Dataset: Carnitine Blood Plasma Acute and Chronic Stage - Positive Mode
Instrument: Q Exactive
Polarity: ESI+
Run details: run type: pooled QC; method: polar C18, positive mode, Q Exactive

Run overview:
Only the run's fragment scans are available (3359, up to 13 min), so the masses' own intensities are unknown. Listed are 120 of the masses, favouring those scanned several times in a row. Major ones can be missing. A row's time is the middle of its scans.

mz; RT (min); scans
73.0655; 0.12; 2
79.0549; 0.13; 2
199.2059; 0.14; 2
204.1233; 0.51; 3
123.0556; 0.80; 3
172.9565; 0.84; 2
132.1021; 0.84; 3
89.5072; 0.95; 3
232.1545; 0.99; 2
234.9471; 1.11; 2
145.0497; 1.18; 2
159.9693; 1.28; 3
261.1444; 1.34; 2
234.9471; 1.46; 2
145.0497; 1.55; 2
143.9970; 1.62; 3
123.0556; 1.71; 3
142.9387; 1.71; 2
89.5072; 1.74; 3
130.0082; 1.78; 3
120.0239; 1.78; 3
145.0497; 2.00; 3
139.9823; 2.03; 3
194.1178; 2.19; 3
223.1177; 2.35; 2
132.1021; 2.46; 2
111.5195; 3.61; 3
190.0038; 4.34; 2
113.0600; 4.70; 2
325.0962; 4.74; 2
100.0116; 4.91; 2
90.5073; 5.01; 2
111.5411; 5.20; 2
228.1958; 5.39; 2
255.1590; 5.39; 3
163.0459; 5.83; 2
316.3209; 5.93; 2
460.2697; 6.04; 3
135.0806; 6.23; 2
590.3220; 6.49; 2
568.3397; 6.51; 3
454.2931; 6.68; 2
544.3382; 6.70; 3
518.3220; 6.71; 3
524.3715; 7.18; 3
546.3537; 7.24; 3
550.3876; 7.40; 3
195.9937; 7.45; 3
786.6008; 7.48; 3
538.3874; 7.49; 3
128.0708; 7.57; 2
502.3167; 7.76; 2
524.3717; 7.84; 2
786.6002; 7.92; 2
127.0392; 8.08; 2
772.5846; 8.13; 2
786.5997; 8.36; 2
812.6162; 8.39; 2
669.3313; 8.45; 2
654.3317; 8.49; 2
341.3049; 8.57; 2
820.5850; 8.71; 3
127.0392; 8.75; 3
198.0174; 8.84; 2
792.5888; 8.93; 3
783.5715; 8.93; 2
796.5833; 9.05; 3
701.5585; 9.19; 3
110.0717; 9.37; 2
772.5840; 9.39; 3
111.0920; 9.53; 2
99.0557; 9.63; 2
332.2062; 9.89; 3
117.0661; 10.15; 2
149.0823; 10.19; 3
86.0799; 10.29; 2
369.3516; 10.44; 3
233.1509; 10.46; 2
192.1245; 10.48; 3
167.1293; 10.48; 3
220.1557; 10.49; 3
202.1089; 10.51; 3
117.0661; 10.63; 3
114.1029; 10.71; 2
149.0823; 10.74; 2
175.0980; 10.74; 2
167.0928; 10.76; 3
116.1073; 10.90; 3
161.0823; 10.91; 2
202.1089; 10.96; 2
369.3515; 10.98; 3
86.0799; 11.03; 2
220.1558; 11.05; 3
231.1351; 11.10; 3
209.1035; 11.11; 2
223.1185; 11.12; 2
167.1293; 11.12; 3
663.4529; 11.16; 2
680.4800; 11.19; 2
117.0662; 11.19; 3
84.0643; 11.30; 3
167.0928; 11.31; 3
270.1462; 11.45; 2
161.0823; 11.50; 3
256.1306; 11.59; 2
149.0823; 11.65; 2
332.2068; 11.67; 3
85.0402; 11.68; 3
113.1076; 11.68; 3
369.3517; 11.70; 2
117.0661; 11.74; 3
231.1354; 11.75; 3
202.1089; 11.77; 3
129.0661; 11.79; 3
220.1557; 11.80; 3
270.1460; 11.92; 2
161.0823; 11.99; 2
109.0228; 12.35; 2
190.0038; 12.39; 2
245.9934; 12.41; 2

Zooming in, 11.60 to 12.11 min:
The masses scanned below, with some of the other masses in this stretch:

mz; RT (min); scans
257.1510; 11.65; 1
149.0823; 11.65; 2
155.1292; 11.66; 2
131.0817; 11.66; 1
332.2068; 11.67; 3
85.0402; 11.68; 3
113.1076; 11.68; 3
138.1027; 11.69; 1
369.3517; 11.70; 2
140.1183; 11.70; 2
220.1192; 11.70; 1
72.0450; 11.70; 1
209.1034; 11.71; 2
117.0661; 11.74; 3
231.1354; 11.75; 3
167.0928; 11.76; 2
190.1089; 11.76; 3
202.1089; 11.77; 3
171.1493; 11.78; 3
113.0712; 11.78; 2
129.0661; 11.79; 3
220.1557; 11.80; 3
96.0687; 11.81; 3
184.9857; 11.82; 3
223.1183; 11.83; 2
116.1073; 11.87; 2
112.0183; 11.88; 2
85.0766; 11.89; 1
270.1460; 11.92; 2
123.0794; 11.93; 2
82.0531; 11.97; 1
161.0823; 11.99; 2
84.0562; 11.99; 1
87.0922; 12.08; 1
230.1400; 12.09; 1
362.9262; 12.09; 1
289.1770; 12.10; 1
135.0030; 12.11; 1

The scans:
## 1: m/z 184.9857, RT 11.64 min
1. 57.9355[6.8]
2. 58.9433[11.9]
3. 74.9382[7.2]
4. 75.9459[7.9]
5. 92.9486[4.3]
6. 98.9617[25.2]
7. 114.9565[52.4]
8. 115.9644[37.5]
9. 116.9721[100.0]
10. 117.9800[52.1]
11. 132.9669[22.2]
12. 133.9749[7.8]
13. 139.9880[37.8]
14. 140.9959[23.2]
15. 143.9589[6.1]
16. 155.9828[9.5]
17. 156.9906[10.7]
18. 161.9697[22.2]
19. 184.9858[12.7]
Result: Likely inorganic or metal-containing ion.

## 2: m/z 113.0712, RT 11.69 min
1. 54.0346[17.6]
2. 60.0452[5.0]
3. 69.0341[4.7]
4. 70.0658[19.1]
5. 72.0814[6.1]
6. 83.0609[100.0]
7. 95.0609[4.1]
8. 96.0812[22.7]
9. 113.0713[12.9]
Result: Likely formula C5H8N2O ([M+H]+, ion C5H9N2O+).
Structure candidates for C5H8N2O [M+H]+, most likely first:
2H-pyrimidin-1-ylmethanol, OCN1C=CC=NC1 (0.13)
none of these (0.87)
Annotated peaks:
54.0346 = C3H4N+ loss of C2H5NO
60.0452 = C2H6NO+ loss of C3H3N
69.0341 = C4H5O+ loss of CH4N2
70.0658 = C4H8N+ loss of HNCO
83.0609 = C4H7N2+ loss of CH2O
95.0609 = C5H7N2+ loss of H2O
113.0713 = C5H9N2O+ (precursor)

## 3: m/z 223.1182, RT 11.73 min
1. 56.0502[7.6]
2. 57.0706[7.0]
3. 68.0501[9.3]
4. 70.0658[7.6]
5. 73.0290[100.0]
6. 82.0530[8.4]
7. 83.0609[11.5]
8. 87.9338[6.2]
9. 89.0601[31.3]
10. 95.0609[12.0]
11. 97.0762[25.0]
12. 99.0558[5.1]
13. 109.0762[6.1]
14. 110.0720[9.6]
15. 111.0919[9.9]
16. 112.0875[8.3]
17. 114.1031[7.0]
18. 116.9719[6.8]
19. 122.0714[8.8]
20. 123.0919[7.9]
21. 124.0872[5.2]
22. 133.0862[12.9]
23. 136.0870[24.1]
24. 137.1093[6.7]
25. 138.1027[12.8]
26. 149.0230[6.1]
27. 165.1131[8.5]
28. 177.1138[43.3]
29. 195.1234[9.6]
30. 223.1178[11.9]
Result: [M+H]+ of C9H18O6, probably 2-[2-[2-(2-hydroxyethoxy)ethoxy]ethoxy]ethyl formate, O=COCCOCCOCCOCCO.
Structure candidates for C9H18O6 [M+H]+, most likely first:
2-[2-[2-(2-hydroxyethoxy)ethoxy]ethoxy]ethyl formate, O=COCCOCCOCCOCCO (0.75)
none of these (0.25)
Annotated peaks:
57.0706 = C4H9+
73.0290 = C3H5O2+
89.0601 = C4H9O2+ (*CCOCCO)
133.0862 = C6H13O3+ (*CCOCCOCCO)
165.1131 = C7H17O4+ loss of C2H2O2
195.1234 = C8H19O5+ loss of CO
223.1178 = C9H19O6+ (precursor)

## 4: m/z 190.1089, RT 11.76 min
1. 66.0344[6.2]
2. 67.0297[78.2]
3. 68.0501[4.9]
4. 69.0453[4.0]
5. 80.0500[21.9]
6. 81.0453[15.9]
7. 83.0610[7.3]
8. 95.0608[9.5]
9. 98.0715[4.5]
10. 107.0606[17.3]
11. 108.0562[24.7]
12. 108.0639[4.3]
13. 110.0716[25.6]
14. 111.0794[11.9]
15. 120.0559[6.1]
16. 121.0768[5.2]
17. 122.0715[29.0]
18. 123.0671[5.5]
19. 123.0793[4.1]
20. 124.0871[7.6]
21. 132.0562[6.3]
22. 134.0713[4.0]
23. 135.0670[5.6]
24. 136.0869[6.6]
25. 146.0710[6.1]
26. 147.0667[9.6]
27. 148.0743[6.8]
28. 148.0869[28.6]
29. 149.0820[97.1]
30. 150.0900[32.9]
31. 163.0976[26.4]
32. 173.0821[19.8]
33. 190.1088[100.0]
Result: Composition C9H12N5+; not identified further. This scan alone may not settle the call.
Annotated peaks:
66.0344 = C4H4N+
67.0297 = C3H3N2+
68.0501 = C4H6N+
69.0453 = C3H5N2+
80.0500 = C5H6N+
81.0453 = C4H5N2+
83.0610 = C4H7N2+
95.0608 = C5H7N2+ loss of C4H5N3
98.0715 = C4H8N3+ loss of C5H4N2
107.0606 = C6H7N2+ loss of C3H5N3
108.0562 = C5H6N3+ loss of C4H6N2
110.0716 = C5H8N3+ loss of C4H4N2
120.0559 = C6H6N3+ loss of C3H6N2
121.0768 = C7H9N2+ loss of C2H3N3
122.0715 = C6H8N3+ loss of C3H4N2
123.0671 = C5H7N4+ loss of C4H5N
124.0871 = C6H10N3+ loss of C3H2N2
132.0562 = C7H6N3+ loss of C2H6N2
134.0713 = C7H8N3+ loss of C2H4N2
135.0670 = C6H7N4+ loss of C3H5N
136.0869 = C7H10N3+ loss of C2H2N2
146.0710 = C8H8N3+ loss of CH4N2
147.0667 = C7H7N4+ loss of C2H5N
148.0869 = C8H10N3+ loss of CH2N2
149.0820 = C7H9N4+ loss of C2H3N
150.0900 = C7H10N4+•
163.0976 = C8H11N4+ loss of HCN
173.0821 = C9H9N4+ loss of NH3
190.1088 = C9H12N5+ (precursor)

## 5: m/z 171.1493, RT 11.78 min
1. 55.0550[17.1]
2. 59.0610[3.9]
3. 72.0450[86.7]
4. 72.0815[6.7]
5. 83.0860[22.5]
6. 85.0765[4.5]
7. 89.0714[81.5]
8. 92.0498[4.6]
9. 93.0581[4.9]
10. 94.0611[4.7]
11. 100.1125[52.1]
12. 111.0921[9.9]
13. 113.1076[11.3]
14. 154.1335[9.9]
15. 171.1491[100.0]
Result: Likely formula C9H18N2O ([M+H]+, ion C9H19N2O+).
Annotated peaks:
55.0550 = C4H7+
59.0610 = C2H7N2+
72.0450 = C3H6NO+ loss of C6H13N
72.0815 = C4H10N+ loss of C5H9NO
83.0860 = C6H11+ loss of C3H8N2O
85.0765 = C4H9N2+ loss of C5H10O
89.0714 = C3H9N2O+ loss of C6H10
92.0498 = C6H6N+
100.1125 = C6H14N+ loss of C3H5NO
111.0921 = C6H11N2+ loss of C3H8O
113.1076 = C6H13N2+ loss of C3H6O
171.1491 = C9H19N2O+ (precursor)

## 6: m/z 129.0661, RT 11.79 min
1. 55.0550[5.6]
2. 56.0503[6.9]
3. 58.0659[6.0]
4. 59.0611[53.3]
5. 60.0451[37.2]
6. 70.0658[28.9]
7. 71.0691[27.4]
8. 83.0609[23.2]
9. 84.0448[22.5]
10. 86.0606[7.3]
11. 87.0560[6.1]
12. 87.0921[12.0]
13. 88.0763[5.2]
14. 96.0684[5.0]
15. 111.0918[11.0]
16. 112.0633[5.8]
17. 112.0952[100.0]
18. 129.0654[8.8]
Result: Composition C5H9N2O2+; not identified further.
Annotated peaks:
55.0550 = C4H7+ loss of CH2N2O2
56.0503 = C3H6N+ loss of C2H3NO2
58.0659 = C3H8N+ loss of C2HNO2
59.0611 = C2H7N2+ loss of C3H2O2
60.0451 = C2H6NO+ loss of C3H3NO
70.0658 = C4H8N+ loss of CHNO2
83.0609 = C4H7N2+ loss of CH2O2
84.0448 = C4H6NO+ loss of CH3NO
86.0606 = C4H8NO+ loss of HNCO
87.0560 = C3H7N2O+ loss of C2H2O
129.0654 = C5H9N2O2+ (precursor)

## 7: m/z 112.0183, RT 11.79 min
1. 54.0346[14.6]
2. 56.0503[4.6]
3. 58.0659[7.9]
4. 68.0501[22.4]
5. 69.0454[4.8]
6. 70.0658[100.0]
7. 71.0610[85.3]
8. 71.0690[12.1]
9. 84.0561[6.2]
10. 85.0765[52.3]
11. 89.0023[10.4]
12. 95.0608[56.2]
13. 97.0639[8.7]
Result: Unknown.

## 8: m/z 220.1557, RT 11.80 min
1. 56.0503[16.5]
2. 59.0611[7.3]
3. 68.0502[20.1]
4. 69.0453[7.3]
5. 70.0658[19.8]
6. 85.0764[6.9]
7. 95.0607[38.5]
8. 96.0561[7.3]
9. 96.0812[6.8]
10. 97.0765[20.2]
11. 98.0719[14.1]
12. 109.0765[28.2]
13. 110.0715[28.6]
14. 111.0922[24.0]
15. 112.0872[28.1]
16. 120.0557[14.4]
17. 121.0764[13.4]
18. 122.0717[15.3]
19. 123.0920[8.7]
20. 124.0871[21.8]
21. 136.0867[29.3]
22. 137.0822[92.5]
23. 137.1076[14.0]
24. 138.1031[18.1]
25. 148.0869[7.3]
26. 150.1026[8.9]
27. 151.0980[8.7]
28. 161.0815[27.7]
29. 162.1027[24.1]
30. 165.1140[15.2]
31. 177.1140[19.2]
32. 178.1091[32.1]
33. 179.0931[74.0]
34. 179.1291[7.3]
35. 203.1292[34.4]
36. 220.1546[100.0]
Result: Precursor loses NH3 to 203.1292, C3H6 to 178.1091, C3H9N to 161.0815. By mass alone: 165.1140 C8H13N4+, 162.1027 C9H12N3+, 150.1026 C8H12N3+, 148.0869 C8H10N3+, 138.1031 C7H12N3+, 137.1076 C8H13N2+, 136.0867 C7H10N3+, 124.0871 C6H10N3+, 123.0920 C7H11N2+, 122.0717 C6H8N3+, 121.0764 C7H9N2+, 120.0557 C6H6N3+, 112.0872 C5H10N3+, 111.0922 C6H11N2+, 110.0715 C5H8N3+, 109.0765 C6H9N2+, 97.0765 C5H9N2+, 95.0607 C5H7N2+, 85.0764 C4H9N2+, 70.0658 C4H8N+, 69.0453 C3H5N2+, 59.0611 C2H7N2+, 56.0503 C3H6N+. Possible markers: 110.0715 (histidine immonium), 70.0658 (proline immonium).

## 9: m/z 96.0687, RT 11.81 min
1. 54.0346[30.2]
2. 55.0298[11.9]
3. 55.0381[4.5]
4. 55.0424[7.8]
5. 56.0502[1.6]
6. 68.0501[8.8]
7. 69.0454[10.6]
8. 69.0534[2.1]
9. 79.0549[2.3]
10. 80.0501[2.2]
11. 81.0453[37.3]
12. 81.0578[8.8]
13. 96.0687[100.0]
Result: By mass alone: 81.0453 C4H5N2+, 80.0501 C5H6N+, 69.0454 C3H5N2+, 68.0501 C4H6N+, 55.0298 C2H3N2+, 54.0346 C3H4N+.

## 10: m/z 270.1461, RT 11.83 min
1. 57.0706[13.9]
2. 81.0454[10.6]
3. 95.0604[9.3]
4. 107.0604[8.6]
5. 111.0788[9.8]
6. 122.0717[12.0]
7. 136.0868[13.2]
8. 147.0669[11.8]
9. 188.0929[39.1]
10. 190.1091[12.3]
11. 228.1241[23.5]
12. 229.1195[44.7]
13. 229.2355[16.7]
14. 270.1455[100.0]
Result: By mass alone: 147.0669 C7H7N4+, 136.0868 C7H10N3+, 122.0717 C6H8N3+, 107.0604 C6H7N2+, 95.0604 C5H7N2+, 81.0454 C4H5N2+, 57.0706 C4H9+. Formula candidates: C13H16N7+, score 0.45.

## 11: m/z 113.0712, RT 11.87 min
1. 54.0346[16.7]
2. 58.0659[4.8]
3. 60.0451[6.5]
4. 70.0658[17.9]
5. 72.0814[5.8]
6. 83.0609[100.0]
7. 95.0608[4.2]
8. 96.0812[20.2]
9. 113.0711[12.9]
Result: Likely formula C5H8N2O ([M+H]+, ion C5H9N2O+).
Annotated peaks:
54.0346 = C3H4N+ loss of C2H5NO
58.0659 = C3H8N+ loss of C2HNO
60.0451 = C2H6NO+ loss of C3H3N
70.0658 = C4H8N+ loss of HNCO
83.0609 = C4H7N2+ loss of CH2O
95.0608 = C5H7N2+ loss of H2O
113.0711 = C5H9N2O+ (precursor)

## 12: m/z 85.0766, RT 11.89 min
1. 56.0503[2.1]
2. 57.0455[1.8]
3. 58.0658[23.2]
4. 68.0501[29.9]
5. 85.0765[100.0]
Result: Likely formula C4H8N2 ([M+H]+, ion C4H9N2+).
Structure candidates for C4H8N2 [M+H]+, most likely first:
4-aminobutanenitrile, N#CCCCN (0.06)
2-methylpropane-1,3-diimine, CC(C=N)C=N (0.04)
none of these (0.90)
Annotated peaks:
56.0503 = C3H6N+ loss of CH3N
57.0455 = C2H5N2+ loss of C2H4
58.0658 = C3H8N+ loss of HCN
68.0501 = C4H6N+ loss of NH3
85.0765 = C4H9N2+ (precursor)

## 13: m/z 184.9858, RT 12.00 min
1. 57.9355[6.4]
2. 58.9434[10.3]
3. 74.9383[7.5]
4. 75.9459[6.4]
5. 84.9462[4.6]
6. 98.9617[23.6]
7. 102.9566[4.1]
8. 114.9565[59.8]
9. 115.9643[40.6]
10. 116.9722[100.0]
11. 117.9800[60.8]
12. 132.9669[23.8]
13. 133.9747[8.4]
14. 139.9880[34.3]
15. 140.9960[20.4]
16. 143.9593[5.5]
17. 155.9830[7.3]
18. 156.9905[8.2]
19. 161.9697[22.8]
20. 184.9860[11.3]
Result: Likely inorganic or metal-containing ion.

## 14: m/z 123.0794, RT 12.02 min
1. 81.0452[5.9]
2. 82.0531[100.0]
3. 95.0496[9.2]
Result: By mass alone: 95.0496 C6H7O+, 81.0452 C4H5N2+.

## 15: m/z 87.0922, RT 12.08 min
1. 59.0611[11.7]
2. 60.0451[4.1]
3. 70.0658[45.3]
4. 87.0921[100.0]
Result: Likely formula C4H10N2 ([M+H]+, ion C4H11N2+).
Structure candidates for C4H10N2 [M+H]+, most likely first:
Piperazine, C1CNCCN1 (0.40)
pyrrolidin-3-amine, NC1CCNC1 (0.04)
none of these (0.56)
Annotated peaks:
59.0611 = C2H7N2+ loss of C2H4
70.0658 = C4H8N+ loss of NH3
87.0921 = C4H11N2+ (precursor)

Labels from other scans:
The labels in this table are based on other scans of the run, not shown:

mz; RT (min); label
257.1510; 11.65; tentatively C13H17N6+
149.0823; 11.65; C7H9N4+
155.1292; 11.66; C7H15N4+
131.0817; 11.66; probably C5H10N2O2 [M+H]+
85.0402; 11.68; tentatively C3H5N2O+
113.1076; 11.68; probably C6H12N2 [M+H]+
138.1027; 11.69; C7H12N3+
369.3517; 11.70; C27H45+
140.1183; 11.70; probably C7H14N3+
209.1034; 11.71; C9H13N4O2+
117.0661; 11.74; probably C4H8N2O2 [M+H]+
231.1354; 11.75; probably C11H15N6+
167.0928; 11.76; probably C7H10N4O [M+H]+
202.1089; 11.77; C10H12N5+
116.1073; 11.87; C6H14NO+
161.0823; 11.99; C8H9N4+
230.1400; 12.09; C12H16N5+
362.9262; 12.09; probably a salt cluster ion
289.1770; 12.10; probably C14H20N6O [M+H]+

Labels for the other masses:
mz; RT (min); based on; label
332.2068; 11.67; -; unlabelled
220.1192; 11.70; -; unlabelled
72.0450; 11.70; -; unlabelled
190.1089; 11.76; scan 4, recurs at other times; probably C9H12N5+ (perhaps background, or a peak's tail)
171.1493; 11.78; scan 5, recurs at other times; probably C9H18N2O [M+H]+ (perhaps background, or a peak's tail)
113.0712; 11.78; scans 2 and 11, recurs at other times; probably C5H8N2O [M+H]+ (perhaps background, or a peak's tail)
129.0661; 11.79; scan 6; C5H9N2O2+
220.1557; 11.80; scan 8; unlabelled
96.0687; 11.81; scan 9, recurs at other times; unlabelled (perhaps background, or a peak's tail)
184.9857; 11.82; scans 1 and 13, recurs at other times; probably an inorganic or metal-containing ion (perhaps background, or a peak's tail)
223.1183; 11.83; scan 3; likely 2-[2-[2-(2-hydroxyethoxy)ethoxy]ethoxy]ethyl formate, C9H18O6 [M+H]+, usually a lab contaminant
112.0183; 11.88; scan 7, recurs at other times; unlabelled (perhaps background, or a peak's tail)
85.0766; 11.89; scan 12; probably C4H8N2 [M+H]+
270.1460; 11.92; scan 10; unlabelled
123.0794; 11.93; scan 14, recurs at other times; unlabelled (perhaps background, or a peak's tail)
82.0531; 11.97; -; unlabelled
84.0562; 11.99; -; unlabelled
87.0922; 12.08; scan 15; probably C4H10N2 [M+H]+
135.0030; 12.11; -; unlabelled